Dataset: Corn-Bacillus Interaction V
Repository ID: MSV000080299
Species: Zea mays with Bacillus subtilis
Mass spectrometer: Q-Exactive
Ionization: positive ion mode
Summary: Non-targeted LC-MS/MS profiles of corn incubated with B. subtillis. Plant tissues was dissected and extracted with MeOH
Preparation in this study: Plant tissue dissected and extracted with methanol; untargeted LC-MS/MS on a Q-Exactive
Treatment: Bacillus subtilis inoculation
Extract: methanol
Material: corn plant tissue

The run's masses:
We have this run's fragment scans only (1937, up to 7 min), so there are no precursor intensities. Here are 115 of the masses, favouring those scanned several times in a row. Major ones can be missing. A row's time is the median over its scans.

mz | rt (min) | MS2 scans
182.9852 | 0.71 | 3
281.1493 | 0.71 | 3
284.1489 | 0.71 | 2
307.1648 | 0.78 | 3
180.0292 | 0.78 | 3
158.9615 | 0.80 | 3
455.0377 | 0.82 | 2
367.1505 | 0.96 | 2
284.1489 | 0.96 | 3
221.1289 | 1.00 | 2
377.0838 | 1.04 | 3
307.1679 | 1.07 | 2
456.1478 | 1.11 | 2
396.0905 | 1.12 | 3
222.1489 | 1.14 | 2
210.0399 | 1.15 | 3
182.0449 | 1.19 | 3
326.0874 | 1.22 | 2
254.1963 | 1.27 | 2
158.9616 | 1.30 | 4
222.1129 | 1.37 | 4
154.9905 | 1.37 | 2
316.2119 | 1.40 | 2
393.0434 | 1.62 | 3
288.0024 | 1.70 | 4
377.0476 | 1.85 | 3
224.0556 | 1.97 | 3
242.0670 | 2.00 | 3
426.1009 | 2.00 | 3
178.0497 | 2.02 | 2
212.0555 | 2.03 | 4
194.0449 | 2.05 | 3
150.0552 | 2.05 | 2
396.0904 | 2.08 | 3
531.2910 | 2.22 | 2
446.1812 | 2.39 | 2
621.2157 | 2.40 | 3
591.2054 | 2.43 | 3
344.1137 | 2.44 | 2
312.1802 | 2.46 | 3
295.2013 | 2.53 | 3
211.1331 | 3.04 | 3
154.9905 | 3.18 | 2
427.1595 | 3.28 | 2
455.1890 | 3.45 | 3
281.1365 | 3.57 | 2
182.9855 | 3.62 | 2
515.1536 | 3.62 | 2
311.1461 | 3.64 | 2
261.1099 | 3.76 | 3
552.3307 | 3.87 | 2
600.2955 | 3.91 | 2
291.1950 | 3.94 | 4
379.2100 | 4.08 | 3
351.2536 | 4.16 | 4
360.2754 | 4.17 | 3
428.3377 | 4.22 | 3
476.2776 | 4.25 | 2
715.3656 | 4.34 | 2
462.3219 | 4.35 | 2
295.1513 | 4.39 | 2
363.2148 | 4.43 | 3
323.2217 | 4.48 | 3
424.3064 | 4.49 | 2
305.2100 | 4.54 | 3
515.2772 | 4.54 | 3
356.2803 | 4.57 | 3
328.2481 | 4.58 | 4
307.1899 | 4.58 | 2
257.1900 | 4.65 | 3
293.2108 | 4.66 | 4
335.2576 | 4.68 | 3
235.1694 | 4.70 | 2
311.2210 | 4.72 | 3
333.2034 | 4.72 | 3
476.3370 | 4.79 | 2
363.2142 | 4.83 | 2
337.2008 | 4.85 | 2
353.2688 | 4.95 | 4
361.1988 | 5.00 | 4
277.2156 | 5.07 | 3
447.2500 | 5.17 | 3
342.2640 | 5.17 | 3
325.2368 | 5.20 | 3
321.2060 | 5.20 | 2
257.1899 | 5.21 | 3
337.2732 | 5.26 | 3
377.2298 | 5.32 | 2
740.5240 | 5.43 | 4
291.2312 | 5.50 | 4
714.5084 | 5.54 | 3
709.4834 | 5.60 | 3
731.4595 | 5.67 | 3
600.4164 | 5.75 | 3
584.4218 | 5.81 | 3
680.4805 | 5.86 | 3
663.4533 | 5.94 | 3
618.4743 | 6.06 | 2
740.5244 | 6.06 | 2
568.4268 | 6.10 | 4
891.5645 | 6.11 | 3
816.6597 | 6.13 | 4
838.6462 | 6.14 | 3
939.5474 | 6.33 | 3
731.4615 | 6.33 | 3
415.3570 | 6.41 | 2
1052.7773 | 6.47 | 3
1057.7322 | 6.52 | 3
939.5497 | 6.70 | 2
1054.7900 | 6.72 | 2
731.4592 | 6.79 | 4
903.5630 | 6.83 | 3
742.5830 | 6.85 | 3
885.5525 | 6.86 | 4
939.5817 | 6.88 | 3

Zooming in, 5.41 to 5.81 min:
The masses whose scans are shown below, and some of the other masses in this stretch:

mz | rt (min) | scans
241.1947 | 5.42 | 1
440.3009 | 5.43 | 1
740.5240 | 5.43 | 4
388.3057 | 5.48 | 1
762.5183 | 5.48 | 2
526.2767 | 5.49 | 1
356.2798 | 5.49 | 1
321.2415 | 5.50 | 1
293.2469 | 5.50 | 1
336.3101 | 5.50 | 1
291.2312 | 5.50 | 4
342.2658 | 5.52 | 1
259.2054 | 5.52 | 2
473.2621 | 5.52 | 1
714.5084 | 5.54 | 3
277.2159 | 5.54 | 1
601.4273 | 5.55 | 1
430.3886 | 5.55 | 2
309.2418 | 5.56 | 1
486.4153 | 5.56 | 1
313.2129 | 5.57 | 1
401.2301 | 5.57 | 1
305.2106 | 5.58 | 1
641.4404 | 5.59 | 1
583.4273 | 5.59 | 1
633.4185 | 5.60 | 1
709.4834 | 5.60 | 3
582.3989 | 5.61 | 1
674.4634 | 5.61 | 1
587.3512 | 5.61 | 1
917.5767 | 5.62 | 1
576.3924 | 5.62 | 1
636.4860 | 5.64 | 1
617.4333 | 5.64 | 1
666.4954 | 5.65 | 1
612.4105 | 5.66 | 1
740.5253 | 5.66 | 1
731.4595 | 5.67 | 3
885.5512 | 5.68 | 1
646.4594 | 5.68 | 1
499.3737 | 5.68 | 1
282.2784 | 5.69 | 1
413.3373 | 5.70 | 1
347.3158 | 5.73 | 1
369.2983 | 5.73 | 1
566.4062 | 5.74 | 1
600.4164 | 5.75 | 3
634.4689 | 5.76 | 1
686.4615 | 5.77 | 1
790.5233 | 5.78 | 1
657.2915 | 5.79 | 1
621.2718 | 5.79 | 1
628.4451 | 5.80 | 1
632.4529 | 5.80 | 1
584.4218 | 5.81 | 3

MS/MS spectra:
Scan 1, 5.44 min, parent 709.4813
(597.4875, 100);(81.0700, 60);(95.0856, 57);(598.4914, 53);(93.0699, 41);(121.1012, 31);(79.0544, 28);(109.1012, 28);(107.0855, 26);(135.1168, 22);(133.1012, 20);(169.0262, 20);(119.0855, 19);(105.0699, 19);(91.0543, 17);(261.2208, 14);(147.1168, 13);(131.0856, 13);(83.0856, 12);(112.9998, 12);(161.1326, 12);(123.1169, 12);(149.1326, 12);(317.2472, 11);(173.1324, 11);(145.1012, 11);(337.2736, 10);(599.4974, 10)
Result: Ion formula C38H71NaO8P+; adduct and structure open. Confidence 0.94.
Peak assignments: 598.4914 = C37H67NaO4+• | 173.1324 = C13H17+ | 161.1326 = C12H17+ | 149.1326 = C11H17+ | 147.1168 = C11H15+ | 145.1012 = C11H13+ | 135.1168 = C10H15+ | 133.1012 = C10H13+ | 131.0856 = C10H11+ | 123.1169 = C9H15+ | 121.1012 = C9H13+ | 119.0855 = C9H11+ | 109.1012 = C8H13+ | 107.0855 = C8H11+ | 105.0699 = C8H9+ | 95.0856 = C7H11+ | 93.0699 = C7H9+ | 91.0543 = C7H7+ | 83.0856 = C6H11+ | 81.0700 = C6H9+ | 79.0544 = C6H7+

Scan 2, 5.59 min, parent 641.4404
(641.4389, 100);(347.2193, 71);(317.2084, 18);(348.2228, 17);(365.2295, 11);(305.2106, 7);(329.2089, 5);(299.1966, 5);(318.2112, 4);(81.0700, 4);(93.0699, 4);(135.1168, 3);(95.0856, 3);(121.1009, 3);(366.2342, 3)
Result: C37H62NaO7+; most likely C37H62O7 as [M+Na]+. No structure assigned. Confidence 0.77.
Peak assignments: 641.4389 = C37H62NaO7+ precursor | 317.2084 = C18H30NaO3+ | 299.1966 = C18H28NaO2+ | 135.1168 = C10H15+ | 121.1009 = C9H13+ | 95.0856 = C7H11+ | 93.0699 = C7H9+ | 81.0700 = C6H9+

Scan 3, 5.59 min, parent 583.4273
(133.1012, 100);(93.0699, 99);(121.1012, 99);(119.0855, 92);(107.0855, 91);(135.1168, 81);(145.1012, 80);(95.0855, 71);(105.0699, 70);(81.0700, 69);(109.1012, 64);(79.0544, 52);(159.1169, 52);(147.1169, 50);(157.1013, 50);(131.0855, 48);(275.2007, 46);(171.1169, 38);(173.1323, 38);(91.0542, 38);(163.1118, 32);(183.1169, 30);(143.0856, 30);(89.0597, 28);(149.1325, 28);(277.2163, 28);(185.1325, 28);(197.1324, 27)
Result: Small ions: 173.1323 C13H17+, 171.1169 C13H15+, 159.1169 C12H15+, 157.1013 C12H13+, 149.1325 C11H17+, 147.1169 C11H15+, 145.1012 C11H13+, 143.0856 C11H11+, 135.1168 C10H15+, 133.1012 C10H13+, 131.0855 C10H11+, 121.1012 C9H13+, 119.0855 C9H11+, 109.1012 C8H13+, 107.0855 C8H11+, 105.0699 C8H9+, 95.0855 C7H11+, 93.0699 C7H9+, 91.0542 C7H7+, 89.0597 C4H9O2+, 81.0700 C6H9+, 79.0544 C6H7+. Possible markers: 91.0542 (benzyl or tropylium), 89.0597 (polyethylene glycol unit).

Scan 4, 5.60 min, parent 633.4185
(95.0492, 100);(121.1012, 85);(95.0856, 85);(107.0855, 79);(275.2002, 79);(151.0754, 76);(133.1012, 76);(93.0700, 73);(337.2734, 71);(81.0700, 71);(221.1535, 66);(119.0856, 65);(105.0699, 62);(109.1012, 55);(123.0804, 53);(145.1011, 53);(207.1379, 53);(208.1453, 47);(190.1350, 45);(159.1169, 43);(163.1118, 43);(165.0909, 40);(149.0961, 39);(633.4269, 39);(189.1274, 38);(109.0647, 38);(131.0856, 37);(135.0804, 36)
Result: C31H62NaO11+; most likely C31H62O11 as [M+Na]+. No structure assigned. This ion alone may not settle the call. Confidence 0.86.
Peak assignments: 221.1535 = C14H21O2+ | 208.1453 = C13H20O2+• | 207.1379 = C13H19O2+ | 190.1350 = C13H18O+• | 189.1274 = C13H17O+ | 165.0909 = C10H13O2+ | 163.1118 = C11H15O+ | 159.1169 = C12H15+ | 151.0754 = C9H11O2+ | 149.0961 = C10H13O+ | 145.1011 = C11H13+ | 135.0804 = C9H11O+ | 133.1012 = C10H13+ | 131.0856 = C10H11+ | 123.0804 = C8H11O+ | 121.1012 = C9H13+ | 119.0856 = C9H11+ | 109.1012 = C8H13+ | 109.0647 = C7H9O+ | 107.0855 = C8H11+ | 105.0699 = C8H9+ | 95.0856 = C7H11+ | 95.0492 = C6H7O+ | 93.0700 = C7H9+ | 81.0700 = C6H9+

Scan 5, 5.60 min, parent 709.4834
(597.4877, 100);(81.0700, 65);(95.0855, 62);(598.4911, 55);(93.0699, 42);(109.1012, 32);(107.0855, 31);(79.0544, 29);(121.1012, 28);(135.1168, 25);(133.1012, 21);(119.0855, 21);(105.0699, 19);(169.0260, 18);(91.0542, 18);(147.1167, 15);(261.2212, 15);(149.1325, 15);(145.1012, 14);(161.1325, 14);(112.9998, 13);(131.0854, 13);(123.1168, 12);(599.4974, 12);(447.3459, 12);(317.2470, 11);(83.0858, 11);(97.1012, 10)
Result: [M+H]+ of C40H69O8P; a weak lead is CCC=CCC=CCC=CCCCCCCCC(=O)OC(COC(=O)CCCCCCCC=CCC=CCCCCC)COP(=O)(O)OC or something close to it. Confidence 0.55.
Peak assignments: 597.4877 = C39H65O4+ | 447.3459 = C28H47O4+ | 317.2470 = C21H33O2+ | 261.2212 = C18H29O+ | 169.0260 = C4H10O5P+ | 161.1325 = C12H17+ | 149.1325 = C11H17+ | 147.1167 = C11H15+ | 145.1012 = C11H13+ | 135.1168 = C10H15+ | 133.1012 = C10H13+ | 131.0854 = C10H11+ | 123.1168 = C9H15+ | 121.1012 = C9H13+ | 119.0855 = C9H11+ | 112.9998 = CH6O4P+ | 109.1012 = C8H13+ | 107.0855 = C8H11+ | 105.0699 = C8H9+ | 97.1012 = C7H13+ | 95.0855 = C7H11+ | 93.0699 = C7H9+ | 91.0542 = C7H7+ | 83.0858 = C6H11+ | 81.0700 = C6H9+ | 79.0544 = C6H7+

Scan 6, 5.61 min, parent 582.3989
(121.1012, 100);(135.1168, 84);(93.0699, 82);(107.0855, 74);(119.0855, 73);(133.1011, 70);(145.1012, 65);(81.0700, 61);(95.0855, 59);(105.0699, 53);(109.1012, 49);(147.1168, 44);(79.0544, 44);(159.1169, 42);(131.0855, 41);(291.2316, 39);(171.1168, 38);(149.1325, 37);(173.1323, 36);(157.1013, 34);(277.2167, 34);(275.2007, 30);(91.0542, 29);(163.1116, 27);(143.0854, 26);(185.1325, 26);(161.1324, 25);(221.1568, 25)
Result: C32H56NO8+; most likely C32H52O8 as [M+NH4]+. No structure assigned. Confidence 0.82.
Peak assignments: 291.2316 = C19H31O2+ | 277.2167 = C18H29O2+ | 275.2007 = C18H27O2+ | 185.1325 = C14H17+ | 173.1323 = C13H17+ | 171.1168 = C13H15+ | 163.1116 = C11H15O+ | 161.1324 = C12H17+ | 159.1169 = C12H15+ | 157.1013 = C12H13+ | 149.1325 = C11H17+ | 147.1168 = C11H15+ | 145.1012 = C11H13+ | 143.0854 = C11H11+ | 135.1168 = C10H15+ | 133.1011 = C10H13+ | 131.0855 = C10H11+ | 121.1012 = C9H13+ | 119.0855 = C9H11+ | 109.1012 = C8H13+ | 107.0855 = C8H11+ | 105.0699 = C8H9+ | 95.0855 = C7H11+ | 93.0699 = C7H9+ | 91.0542 = C7H7+ | 81.0700 = C6H9+ | 79.0544 = C6H7+

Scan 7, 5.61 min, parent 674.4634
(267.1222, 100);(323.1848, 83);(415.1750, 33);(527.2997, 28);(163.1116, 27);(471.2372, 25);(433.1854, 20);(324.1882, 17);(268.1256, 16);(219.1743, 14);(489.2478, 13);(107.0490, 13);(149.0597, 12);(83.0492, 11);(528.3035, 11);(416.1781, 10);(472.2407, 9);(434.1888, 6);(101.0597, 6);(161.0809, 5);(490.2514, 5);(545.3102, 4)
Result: [M+NH4]+ of C39H60O8, probably CC(C)(C)c1cc(CCC(=O)OCC(CO)(CO)COC(=O)CCc2cc(C(C)(C)C)c(O)c(C(C)(C)C)c2)cc(C(C)(C)C)c1O. Confidence 0.76.
Ranked candidates for C39H60O8 [M+NH4]+: CC(C)(C)c1cc(CCC(=O)OCC(CO)(CO)COC(=O)CCc2cc(C(C)(C)C)c(O)c(C(C)(C)C)c2)cc(C(C)(C)C)c1O (0.76) | other (0.24)
Peak assignments: 545.3102 = C31H45O8+ | 489.2478 = C27H37O8+ | 433.1854 = C23H29O8+ | 323.1848 = C18H27O5+ | 267.1222 = C14H19O5+ | 219.1743 = C15H23O+ from *Cc1cc(C(C)(C)C)c(O)c(C(C)(C)C)c1 | 163.1116 = C11H15O+ | 161.0809 = C7H13O4+ | 149.0597 = C9H9O2+ | 107.0490 = C7H7O+ hydroxybenzyl | 101.0597 = C5H9O2+ | 83.0492 = C5H7O+

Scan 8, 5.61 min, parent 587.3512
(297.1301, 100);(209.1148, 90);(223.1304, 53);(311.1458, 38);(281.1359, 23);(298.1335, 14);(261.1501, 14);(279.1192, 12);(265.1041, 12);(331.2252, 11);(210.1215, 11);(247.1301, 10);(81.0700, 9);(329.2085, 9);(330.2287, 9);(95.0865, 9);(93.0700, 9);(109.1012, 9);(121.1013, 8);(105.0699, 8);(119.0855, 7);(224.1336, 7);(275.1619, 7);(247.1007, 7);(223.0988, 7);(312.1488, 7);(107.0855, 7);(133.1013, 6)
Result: Appears at about the same time as scan 6, and together they fit one molecule, C32H52O8, as [M+NH4]+ there and [M+Na]+ here. So this ion is probably C32H52NaO8+.
Peak assignments: 329.2085 = C19H30NaO3+ | 311.1458 = C14H24NaO6+ | 297.1301 = C13H22NaO6+ | 281.1359 = C13H22NaO5+ | 279.1192 = C13H20NaO5+ | 275.1619 = C15H24NaO3+ | 265.1041 = C12H18NaO5+ | 261.1501 = C16H21O3+ | 247.1301 = C13H20NaO3+ | 223.1304 = C11H20NaO3+ | 209.1148 = C10H18NaO3+ | 133.1013 = C10H13+ | 121.1013 = C9H13+ | 119.0855 = C9H11+ | 109.1012 = C8H13+ | 107.0855 = C8H11+ | 105.0699 = C8H9+ | 95.0865 = C7H11+ | 93.0700 = C7H9+ | 81.0700 = C6H9+

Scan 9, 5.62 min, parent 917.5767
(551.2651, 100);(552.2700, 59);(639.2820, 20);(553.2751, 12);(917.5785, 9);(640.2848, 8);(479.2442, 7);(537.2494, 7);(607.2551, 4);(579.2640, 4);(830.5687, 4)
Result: Tentative composition C56H77N4O7+. Confidence 0.68.
Ranked candidates for C56H76N4O7 [M+H]+: C=Cc1c(C)c2cc3nc(c4c5nc(cc6[nH]c(cc1[nH]2)c(C)c6CC)C(C)=C5C(=O)OC4(OC)C(=O)OC)C(CCC(=O)OCC=C(C)CCCC(C)CCCC(C)CCCC(C)C)C3C (0.17) | C=Cc1c2[nH]c(c1C)C=C1N=C(C(=C(O)C(=O)OC)C3=NC(=CC4=NC(=C2)C(C)=C4CC)C(C)=C3C(=O)OC)C(CCC(=O)OCC=C(C)CCCC(C)CCCC(C)CCCC(C)C)C1C (0.06) | other (0.77)
Peak assignments: 917.5785 = C56H77N4O7+ precursor | 639.2820 = C36H39N4O7+ | 607.2551 = C35H35N4O6+ | 579.2640 = C34H35N4O5+ | 552.2700 = C30H38N3O7+ | 551.2651 = C33H35N4O4+ | 537.2494 = C32H33N4O4+

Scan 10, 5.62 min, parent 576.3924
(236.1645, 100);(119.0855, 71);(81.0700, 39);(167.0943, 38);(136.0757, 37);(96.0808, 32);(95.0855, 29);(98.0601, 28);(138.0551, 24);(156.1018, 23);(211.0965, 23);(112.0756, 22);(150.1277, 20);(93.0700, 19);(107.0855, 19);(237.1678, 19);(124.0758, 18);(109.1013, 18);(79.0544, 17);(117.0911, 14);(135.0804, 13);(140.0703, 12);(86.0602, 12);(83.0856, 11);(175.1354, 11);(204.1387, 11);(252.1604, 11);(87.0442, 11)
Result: Small ions: 150.1277 C10H16N+, 119.0855 C9H11+, 109.1013 C8H13+, 107.0855 C8H11+, 96.0808 C6H10N+, 95.0855 C7H11+, 93.0700 C7H9+, 87.0442 C4H7O2+, 86.0602 C4H8NO+, 83.0856 C6H11+, 81.0700 C6H9+, 79.0544 C6H7+. Formula candidates: C33H54NO7+, score 0.14.

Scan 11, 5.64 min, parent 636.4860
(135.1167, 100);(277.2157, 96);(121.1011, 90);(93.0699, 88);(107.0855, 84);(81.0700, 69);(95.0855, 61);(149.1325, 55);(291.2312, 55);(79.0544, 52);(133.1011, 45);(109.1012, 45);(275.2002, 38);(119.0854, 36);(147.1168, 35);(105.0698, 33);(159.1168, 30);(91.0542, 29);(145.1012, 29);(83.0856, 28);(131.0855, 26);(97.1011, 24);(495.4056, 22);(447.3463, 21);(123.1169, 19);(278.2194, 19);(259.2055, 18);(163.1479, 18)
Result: Appears at about the same time as scan 2, and together they fit one molecule, C37H62O7, as [M+Na]+ there and [M+NH4]+ here. That would make the ion C37H66NO7+.
Peak assignments: 495.4056 = C30H55O5+ | 447.3463 = C28H47O4+ | 291.2312 = C19H31O2+ | 277.2157 = C18H29O2+ | 275.2002 = C18H27O2+ | 259.2055 = C18H27O+ | 163.1479 = C12H19+ | 159.1168 = C12H15+ | 149.1325 = C11H17+ | 147.1168 = C11H15+ | 145.1012 = C11H13+ | 135.1167 = C10H15+ | 133.1011 = C10H13+ | 131.0855 = C10H11+ | 123.1169 = C9H15+ | 121.1011 = C9H13+ | 119.0854 = C9H11+ | 109.1012 = C8H13+ | 107.0855 = C8H11+ | 105.0698 = C8H9+ | 97.1011 = C7H13+ | 95.0855 = C7H11+ | 93.0699 = C7H9+ | 91.0542 = C7H7+ | 83.0856 = C6H11+ | 81.0700 = C6H9+ | 79.0544 = C6H7+

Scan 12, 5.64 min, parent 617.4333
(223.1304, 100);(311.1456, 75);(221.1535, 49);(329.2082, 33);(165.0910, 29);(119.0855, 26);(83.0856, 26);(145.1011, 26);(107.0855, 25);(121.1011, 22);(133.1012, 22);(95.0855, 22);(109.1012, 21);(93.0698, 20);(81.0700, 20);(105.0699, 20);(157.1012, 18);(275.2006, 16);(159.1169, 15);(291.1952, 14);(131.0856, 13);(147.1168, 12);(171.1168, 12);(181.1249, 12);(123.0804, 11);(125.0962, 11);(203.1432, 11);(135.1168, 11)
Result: Small ions: 171.1168 C13H15+, 159.1169 C12H15+, 157.1012 C12H13+, 147.1168 C11H15+, 145.1011 C11H13+, 135.1168 C10H15+, 133.1012 C10H13+, 131.0856 C10H11+, 121.1011 C9H13+, 119.0855 C9H11+, 109.1012 C8H13+, 107.0855 C8H11+, 105.0699 C8H9+, 95.0855 C7H11+, 93.0698 C7H9+, 83.0856 C6H11+, 81.0700 C6H9+.

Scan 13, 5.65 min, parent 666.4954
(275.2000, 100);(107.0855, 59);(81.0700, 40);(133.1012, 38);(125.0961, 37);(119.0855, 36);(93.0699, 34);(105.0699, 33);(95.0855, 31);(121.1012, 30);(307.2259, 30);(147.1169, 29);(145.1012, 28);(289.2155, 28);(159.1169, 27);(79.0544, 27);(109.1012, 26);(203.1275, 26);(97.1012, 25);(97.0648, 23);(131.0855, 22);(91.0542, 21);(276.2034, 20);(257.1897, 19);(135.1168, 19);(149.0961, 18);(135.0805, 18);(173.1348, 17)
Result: Small ions: 159.1169 C12H15+, 147.1169 C11H15+, 145.1012 C11H13+, 135.1168 C10H15+, 133.1012 C10H13+, 131.0855 C10H11+, 121.1012 C9H13+, 119.0855 C9H11+, 109.1012 C8H13+, 107.0855 C8H11+, 105.0699 C8H9+, 97.1012 C7H13+, 95.0855 C7H11+, 93.0699 C7H9+, 91.0542 C7H7+, 81.0700 C6H9+, 79.0544 C6H7+. Possible markers: 91.0542 (benzyl or tropylium). Formula candidates: C38H68NO8+, score 0.35.

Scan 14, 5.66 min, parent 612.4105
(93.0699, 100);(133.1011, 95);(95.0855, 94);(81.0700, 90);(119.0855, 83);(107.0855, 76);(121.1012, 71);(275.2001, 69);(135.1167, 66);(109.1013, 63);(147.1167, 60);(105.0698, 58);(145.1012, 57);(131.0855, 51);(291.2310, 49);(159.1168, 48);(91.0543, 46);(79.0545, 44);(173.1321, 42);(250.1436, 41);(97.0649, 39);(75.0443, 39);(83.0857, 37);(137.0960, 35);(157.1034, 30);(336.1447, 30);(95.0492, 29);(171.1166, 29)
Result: Tentative composition C33H58NO9+. Confidence 0.50.
Peak assignments: 336.1447 = C17H22NO6+ | 291.2310 = C19H31O2+ | 275.2001 = C18H27O2+ | 250.1436 = C14H20NO3+ | 173.1321 = C13H17+ | 171.1166 = C13H15+ | 159.1168 = C12H15+ | 147.1167 = C11H15+ | 145.1012 = C11H13+ | 137.0960 = C9H13O+ | 135.1167 = C10H15+ | 133.1011 = C10H13+ | 131.0855 = C10H11+ | 121.1012 = C9H13+ | 119.0855 = C9H11+ | 109.1013 = C8H13+ | 107.0855 = C8H11+ | 105.0698 = C8H9+ | 97.0649 = C6H9O+ | 95.0855 = C7H11+ | 95.0492 = C6H7O+ | 93.0699 = C7H9+ | 91.0543 = C7H7+ | 83.0857 = C6H11+ | 81.0700 = C6H9+ | 79.0545 = C6H7+ | 75.0443 = C3H7O2+

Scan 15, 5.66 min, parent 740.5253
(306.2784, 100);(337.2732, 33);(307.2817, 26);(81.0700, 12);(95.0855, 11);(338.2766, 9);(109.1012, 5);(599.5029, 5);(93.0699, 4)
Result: C41H75NO8P+; most likely C41H74NO8P as [M+H]+. No structure assigned. Confidence 0.97. Likely class: Glycerophospholipids.
Peak assignments: 599.5029 = C39H67O4+ | 337.2732 = C21H37O3+ | 306.2784 = C20H36NO+ | 109.1012 = C8H13+ | 95.0855 = C7H11+ | 93.0699 = C7H9+ | 81.0700 = C6H9+

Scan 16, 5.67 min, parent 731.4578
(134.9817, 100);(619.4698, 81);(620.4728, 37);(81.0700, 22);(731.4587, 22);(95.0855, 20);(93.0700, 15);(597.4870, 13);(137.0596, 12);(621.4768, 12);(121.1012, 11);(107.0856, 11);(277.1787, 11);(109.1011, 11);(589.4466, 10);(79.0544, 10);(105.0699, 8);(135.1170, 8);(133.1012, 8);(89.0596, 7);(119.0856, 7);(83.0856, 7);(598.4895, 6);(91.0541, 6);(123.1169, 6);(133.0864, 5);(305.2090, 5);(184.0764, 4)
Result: Comes out with scan 5, and together they fit one molecule, C40H69O8P, as [M+H]+ there and [M+Na]+ here. From this scan alone: Small ions: 135.1170 C10H15+, 133.1012 C10H13+, 123.1169 C9H15+, 121.1012 C9H13+, 119.0856 C9H11+, 109.1011 C8H13+, 107.0856 C8H11+, 105.0699 C8H9+, 95.0855 C7H11+, 93.0700 C7H9+, 91.0541 C7H7+, 89.0596 C4H9O2+, 83.0856 C6H11+, 81.0700 C6H9+, 79.0544 C6H7+.

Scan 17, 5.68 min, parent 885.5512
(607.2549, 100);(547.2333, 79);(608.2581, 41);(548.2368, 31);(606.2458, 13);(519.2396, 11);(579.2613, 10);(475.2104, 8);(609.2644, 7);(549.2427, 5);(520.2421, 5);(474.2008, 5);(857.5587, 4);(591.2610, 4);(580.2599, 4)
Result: C55H73N4O6+; most likely C55H72N4O6 as [M+H]+. No structure assigned. Confidence 0.88. Likely class: Tetrapyrroles and derivatives.
Peak assignments: 857.5587 = C54H73N4O5+ (CO lost) | 607.2549 = C35H35N4O6+ | 606.2458 = C35H34N4O6+• | 591.2610 = C35H35N4O5+ | 579.2613 = C34H35N4O5+ | 547.2333 = C33H31N4O4+ | 519.2396 = C32H31N4O3+ | 474.2008 = C27H28N3O5+

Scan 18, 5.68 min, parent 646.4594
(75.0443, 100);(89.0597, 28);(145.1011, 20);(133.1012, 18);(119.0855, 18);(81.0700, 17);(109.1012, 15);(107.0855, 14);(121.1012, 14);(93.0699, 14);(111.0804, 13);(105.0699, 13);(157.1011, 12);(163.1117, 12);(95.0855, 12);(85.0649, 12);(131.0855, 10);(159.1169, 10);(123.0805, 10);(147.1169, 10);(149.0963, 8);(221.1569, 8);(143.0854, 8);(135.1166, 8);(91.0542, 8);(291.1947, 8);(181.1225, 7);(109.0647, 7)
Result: Small ions: 159.1169 C12H15+, 157.1011 C12H13+, 147.1169 C11H15+, 145.1011 C11H13+, 143.0854 C11H11+, 135.1166 C10H15+, 133.1012 C10H13+, 131.0855 C10H11+, 121.1012 C9H13+, 119.0855 C9H11+, 109.1012 C8H13+, 107.0855 C8H11+, 105.0699 C8H9+, 95.0855 C7H11+, 93.0699 C7H9+, 91.0542 C7H7+, 89.0597 C4H9O2+, 81.0700 C6H9+, 75.0443 C3H7O2+. Possible markers: 89.0597 (polyethylene glycol unit). Formula candidates: C38H65NO5P+, score 0.15.

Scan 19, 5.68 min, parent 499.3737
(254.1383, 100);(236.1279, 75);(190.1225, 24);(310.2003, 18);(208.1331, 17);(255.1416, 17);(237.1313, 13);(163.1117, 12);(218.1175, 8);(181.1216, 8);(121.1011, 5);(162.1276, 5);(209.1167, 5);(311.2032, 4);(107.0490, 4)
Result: Tentative composition C27H51N2O6+. Confidence 0.61.
Peak assignments: 310.2003 = C17H28NO4+ | 254.1383 = C13H20NO4+ | 236.1279 = C13H18NO3+ | 218.1175 = C13H16NO2+ | 209.1167 = C12H17O3+ | 208.1331 = C12H18NO2+ | 190.1225 = C12H16NO+ | 181.1216 = C11H17O2+ | 163.1117 = C11H15O+ | 162.1276 = C11H16N+ | 121.1011 = C9H13+ | 107.0490 = C7H7O+

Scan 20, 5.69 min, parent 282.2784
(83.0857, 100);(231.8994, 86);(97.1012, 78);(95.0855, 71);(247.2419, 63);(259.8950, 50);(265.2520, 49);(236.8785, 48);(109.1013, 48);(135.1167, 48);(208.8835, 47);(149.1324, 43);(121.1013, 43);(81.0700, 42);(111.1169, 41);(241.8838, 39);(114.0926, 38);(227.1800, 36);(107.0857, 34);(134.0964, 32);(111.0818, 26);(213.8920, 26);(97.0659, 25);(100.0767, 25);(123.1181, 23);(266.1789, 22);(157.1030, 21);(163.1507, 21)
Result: Precursor loses NH3 to 265.2520, H2O + NH3 to 247.2419. Small ions: 123.1181 C9H15+, 111.1169 C8H15+, 109.1013 C8H13+, 100.0767 C5H10NO+, 97.1012 C7H13+, 97.0659 C6H9O+, 95.0855 C7H11+, 83.0857 C6H11+, 81.0700 C6H9+.

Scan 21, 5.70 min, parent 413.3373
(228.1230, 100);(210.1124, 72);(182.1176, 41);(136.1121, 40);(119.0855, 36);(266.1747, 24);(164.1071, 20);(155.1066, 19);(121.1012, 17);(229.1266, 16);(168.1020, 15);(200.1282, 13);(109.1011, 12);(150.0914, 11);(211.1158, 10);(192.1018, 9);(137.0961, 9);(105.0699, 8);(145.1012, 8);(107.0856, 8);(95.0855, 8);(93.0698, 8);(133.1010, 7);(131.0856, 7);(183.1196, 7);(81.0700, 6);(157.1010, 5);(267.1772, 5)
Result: Tentative composition C23H45N2O4+. Confidence 0.78.
Peak assignments: 228.1230 = C11H18NO4+ | 210.1124 = C11H16NO3+ | 200.1282 = C10H18NO3+ | 192.1018 = C11H14NO2+ | 182.1176 = C10H16NO2+ | 168.1020 = C9H14NO2+ | 164.1071 = C10H14NO+ | 157.1010 = C12H13+ | 155.1066 = C9H15O2+ | 150.0914 = C9H12NO+ | 145.1012 = C11H13+ | 137.0961 = C9H13O+ | 136.1121 = C9H14N+ | 133.1010 = C10H13+ | 131.0856 = C10H11+ | 121.1012 = C9H13+ | 119.0855 = C9H11+ | 109.1011 = C8H13+ | 107.0856 = C8H11+ | 105.0699 = C8H9+ | 95.0855 = C7H11+ | 93.0698 = C7H9+ | 81.0700 = C6H9+

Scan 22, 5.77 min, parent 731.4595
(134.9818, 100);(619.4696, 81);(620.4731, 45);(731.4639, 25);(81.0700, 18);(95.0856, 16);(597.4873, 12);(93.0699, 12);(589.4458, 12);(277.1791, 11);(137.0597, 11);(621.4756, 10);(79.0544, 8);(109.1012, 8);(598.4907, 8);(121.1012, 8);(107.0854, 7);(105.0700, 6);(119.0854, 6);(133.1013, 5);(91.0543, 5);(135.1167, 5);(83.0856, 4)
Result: Comes out with scan 5, and together they fit one molecule, C40H69O8P, as [M+H]+ there and [M+Na]+ here. Going by this scan only: Small ions: 133.1013 C10H13+, 121.1012 C9H13+, 119.0854 C9H11+, 109.1012 C8H13+, 107.0854 C8H11+, 105.0700 C8H9+, 95.0856 C7H11+, 93.0699 C7H9+, 81.0700 C6H9+, 79.0544 C6H7+.

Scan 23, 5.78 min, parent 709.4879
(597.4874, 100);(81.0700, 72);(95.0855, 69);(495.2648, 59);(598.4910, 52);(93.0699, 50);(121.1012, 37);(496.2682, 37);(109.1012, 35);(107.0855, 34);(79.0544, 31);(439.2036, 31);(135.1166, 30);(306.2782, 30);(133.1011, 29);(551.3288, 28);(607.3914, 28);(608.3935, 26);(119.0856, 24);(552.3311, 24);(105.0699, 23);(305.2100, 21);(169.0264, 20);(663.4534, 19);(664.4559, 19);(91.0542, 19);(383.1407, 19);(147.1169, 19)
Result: Small ions: 147.1169 C11H15+, 135.1166 C10H15+, 133.1011 C10H13+, 121.1012 C9H13+, 119.0856 C9H11+, 109.1012 C8H13+, 107.0855 C8H11+, 105.0699 C8H9+, 95.0855 C7H11+, 93.0699 C7H9+, 91.0542 C7H7+, 81.0700 C6H9+, 79.0544 C6H7+. Possible markers: 91.0542 (benzyl or tropylium).

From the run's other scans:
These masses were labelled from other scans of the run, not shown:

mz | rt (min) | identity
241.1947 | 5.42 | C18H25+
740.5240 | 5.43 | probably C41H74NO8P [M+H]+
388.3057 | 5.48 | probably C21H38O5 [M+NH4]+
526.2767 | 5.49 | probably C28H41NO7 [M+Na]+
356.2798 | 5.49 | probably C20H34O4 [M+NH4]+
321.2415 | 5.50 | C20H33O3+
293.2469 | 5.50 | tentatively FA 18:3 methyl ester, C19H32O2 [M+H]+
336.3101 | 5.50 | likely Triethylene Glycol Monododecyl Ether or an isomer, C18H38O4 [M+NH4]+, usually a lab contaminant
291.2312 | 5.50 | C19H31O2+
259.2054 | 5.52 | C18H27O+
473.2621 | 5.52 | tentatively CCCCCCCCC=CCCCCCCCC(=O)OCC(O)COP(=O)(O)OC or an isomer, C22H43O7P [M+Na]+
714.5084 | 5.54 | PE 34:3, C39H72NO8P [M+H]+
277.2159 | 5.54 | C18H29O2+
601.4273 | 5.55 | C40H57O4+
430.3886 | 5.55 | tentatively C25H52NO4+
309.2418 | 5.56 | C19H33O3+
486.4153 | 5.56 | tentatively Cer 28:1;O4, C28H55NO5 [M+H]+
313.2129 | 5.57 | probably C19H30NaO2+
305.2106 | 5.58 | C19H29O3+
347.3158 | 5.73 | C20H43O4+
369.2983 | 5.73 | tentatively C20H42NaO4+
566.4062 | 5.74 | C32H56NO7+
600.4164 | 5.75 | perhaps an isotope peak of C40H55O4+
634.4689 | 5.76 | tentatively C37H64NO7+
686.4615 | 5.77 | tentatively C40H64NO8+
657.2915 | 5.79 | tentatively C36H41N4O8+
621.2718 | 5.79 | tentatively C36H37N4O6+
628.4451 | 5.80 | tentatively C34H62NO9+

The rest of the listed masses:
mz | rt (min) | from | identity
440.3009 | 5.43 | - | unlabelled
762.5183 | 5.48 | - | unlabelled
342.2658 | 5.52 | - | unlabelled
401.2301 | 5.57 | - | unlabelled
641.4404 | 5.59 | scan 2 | probably C37H62O7 [M+Na]+
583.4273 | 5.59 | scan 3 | unlabelled
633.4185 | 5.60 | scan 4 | probably C31H62O11 [M+Na]+
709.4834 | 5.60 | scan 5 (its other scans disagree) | tentatively CCC=CCC=CCC=CCCCCCCCC(=O)OC(COC(=O)CCCCCCCC=CCC=CCCCCC)COP(=O)(O)OC or an isomer, C40H69O8P [M+H]+
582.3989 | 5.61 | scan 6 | probably C32H52O8 [M+NH4]+
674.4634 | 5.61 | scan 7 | likely CC(C)(C)c1cc(CCC(=O)OCC(CO)(CO)COC(=O)CCc2cc(C(C)(C)C)c(O)c(C(C)(C)C)c2)cc(C(C)(C)C)c1O, C39H60O8 [M+NH4]+, usually a lab contaminant
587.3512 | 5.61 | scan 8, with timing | probably [M+Na]+ of the molecule that gives 582.3989 (C32H52O8)
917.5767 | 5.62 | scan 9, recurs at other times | tentatively C56H77N4O7+ (perhaps background, or a peak's tail)
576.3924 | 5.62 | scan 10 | unlabelled
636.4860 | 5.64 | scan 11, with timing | probably [M+NH4]+ of the molecule that gives 641.4404 (C37H62O7)
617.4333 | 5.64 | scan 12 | unlabelled
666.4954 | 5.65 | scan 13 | unlabelled
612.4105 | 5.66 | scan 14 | tentatively C33H58NO9+
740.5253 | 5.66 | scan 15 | probably C41H74NO8P [M+H]+
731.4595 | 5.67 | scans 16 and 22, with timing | probably [M+Na]+ of the molecule that gives 709.4834 (C40H69O8P)
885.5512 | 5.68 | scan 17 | probably C55H72N4O6 [M+H]+
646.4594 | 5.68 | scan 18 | unlabelled
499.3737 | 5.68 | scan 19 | tentatively C27H51N2O6+
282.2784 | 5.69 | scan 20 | unlabelled
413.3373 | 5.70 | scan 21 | tentatively C23H45N2O4+
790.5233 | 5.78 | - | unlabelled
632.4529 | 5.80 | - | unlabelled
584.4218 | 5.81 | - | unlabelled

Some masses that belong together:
- At 5.59 min, 2 masses probably come from one molecule, C37H62O7: 641.4404 [M+Na]+ and 636.4860 [M+NH4]+.
- At 5.60 min, 2 masses probably come from one molecule, tentatively CCC=CCC=CCC=CCCCCCCCC(=O)OC(COC(=O)CCCCCCCC=CCC=CCCCCC)COP(=O)(O)OC or an isomer (C40H69O8P): 709.4834 [M+H]+ and 731.4595 [M+Na]+.
- At 5.61 min, 2 masses probably come from one molecule, C32H52O8: 582.3989 [M+NH4]+ and 587.3512 [M+Na]+.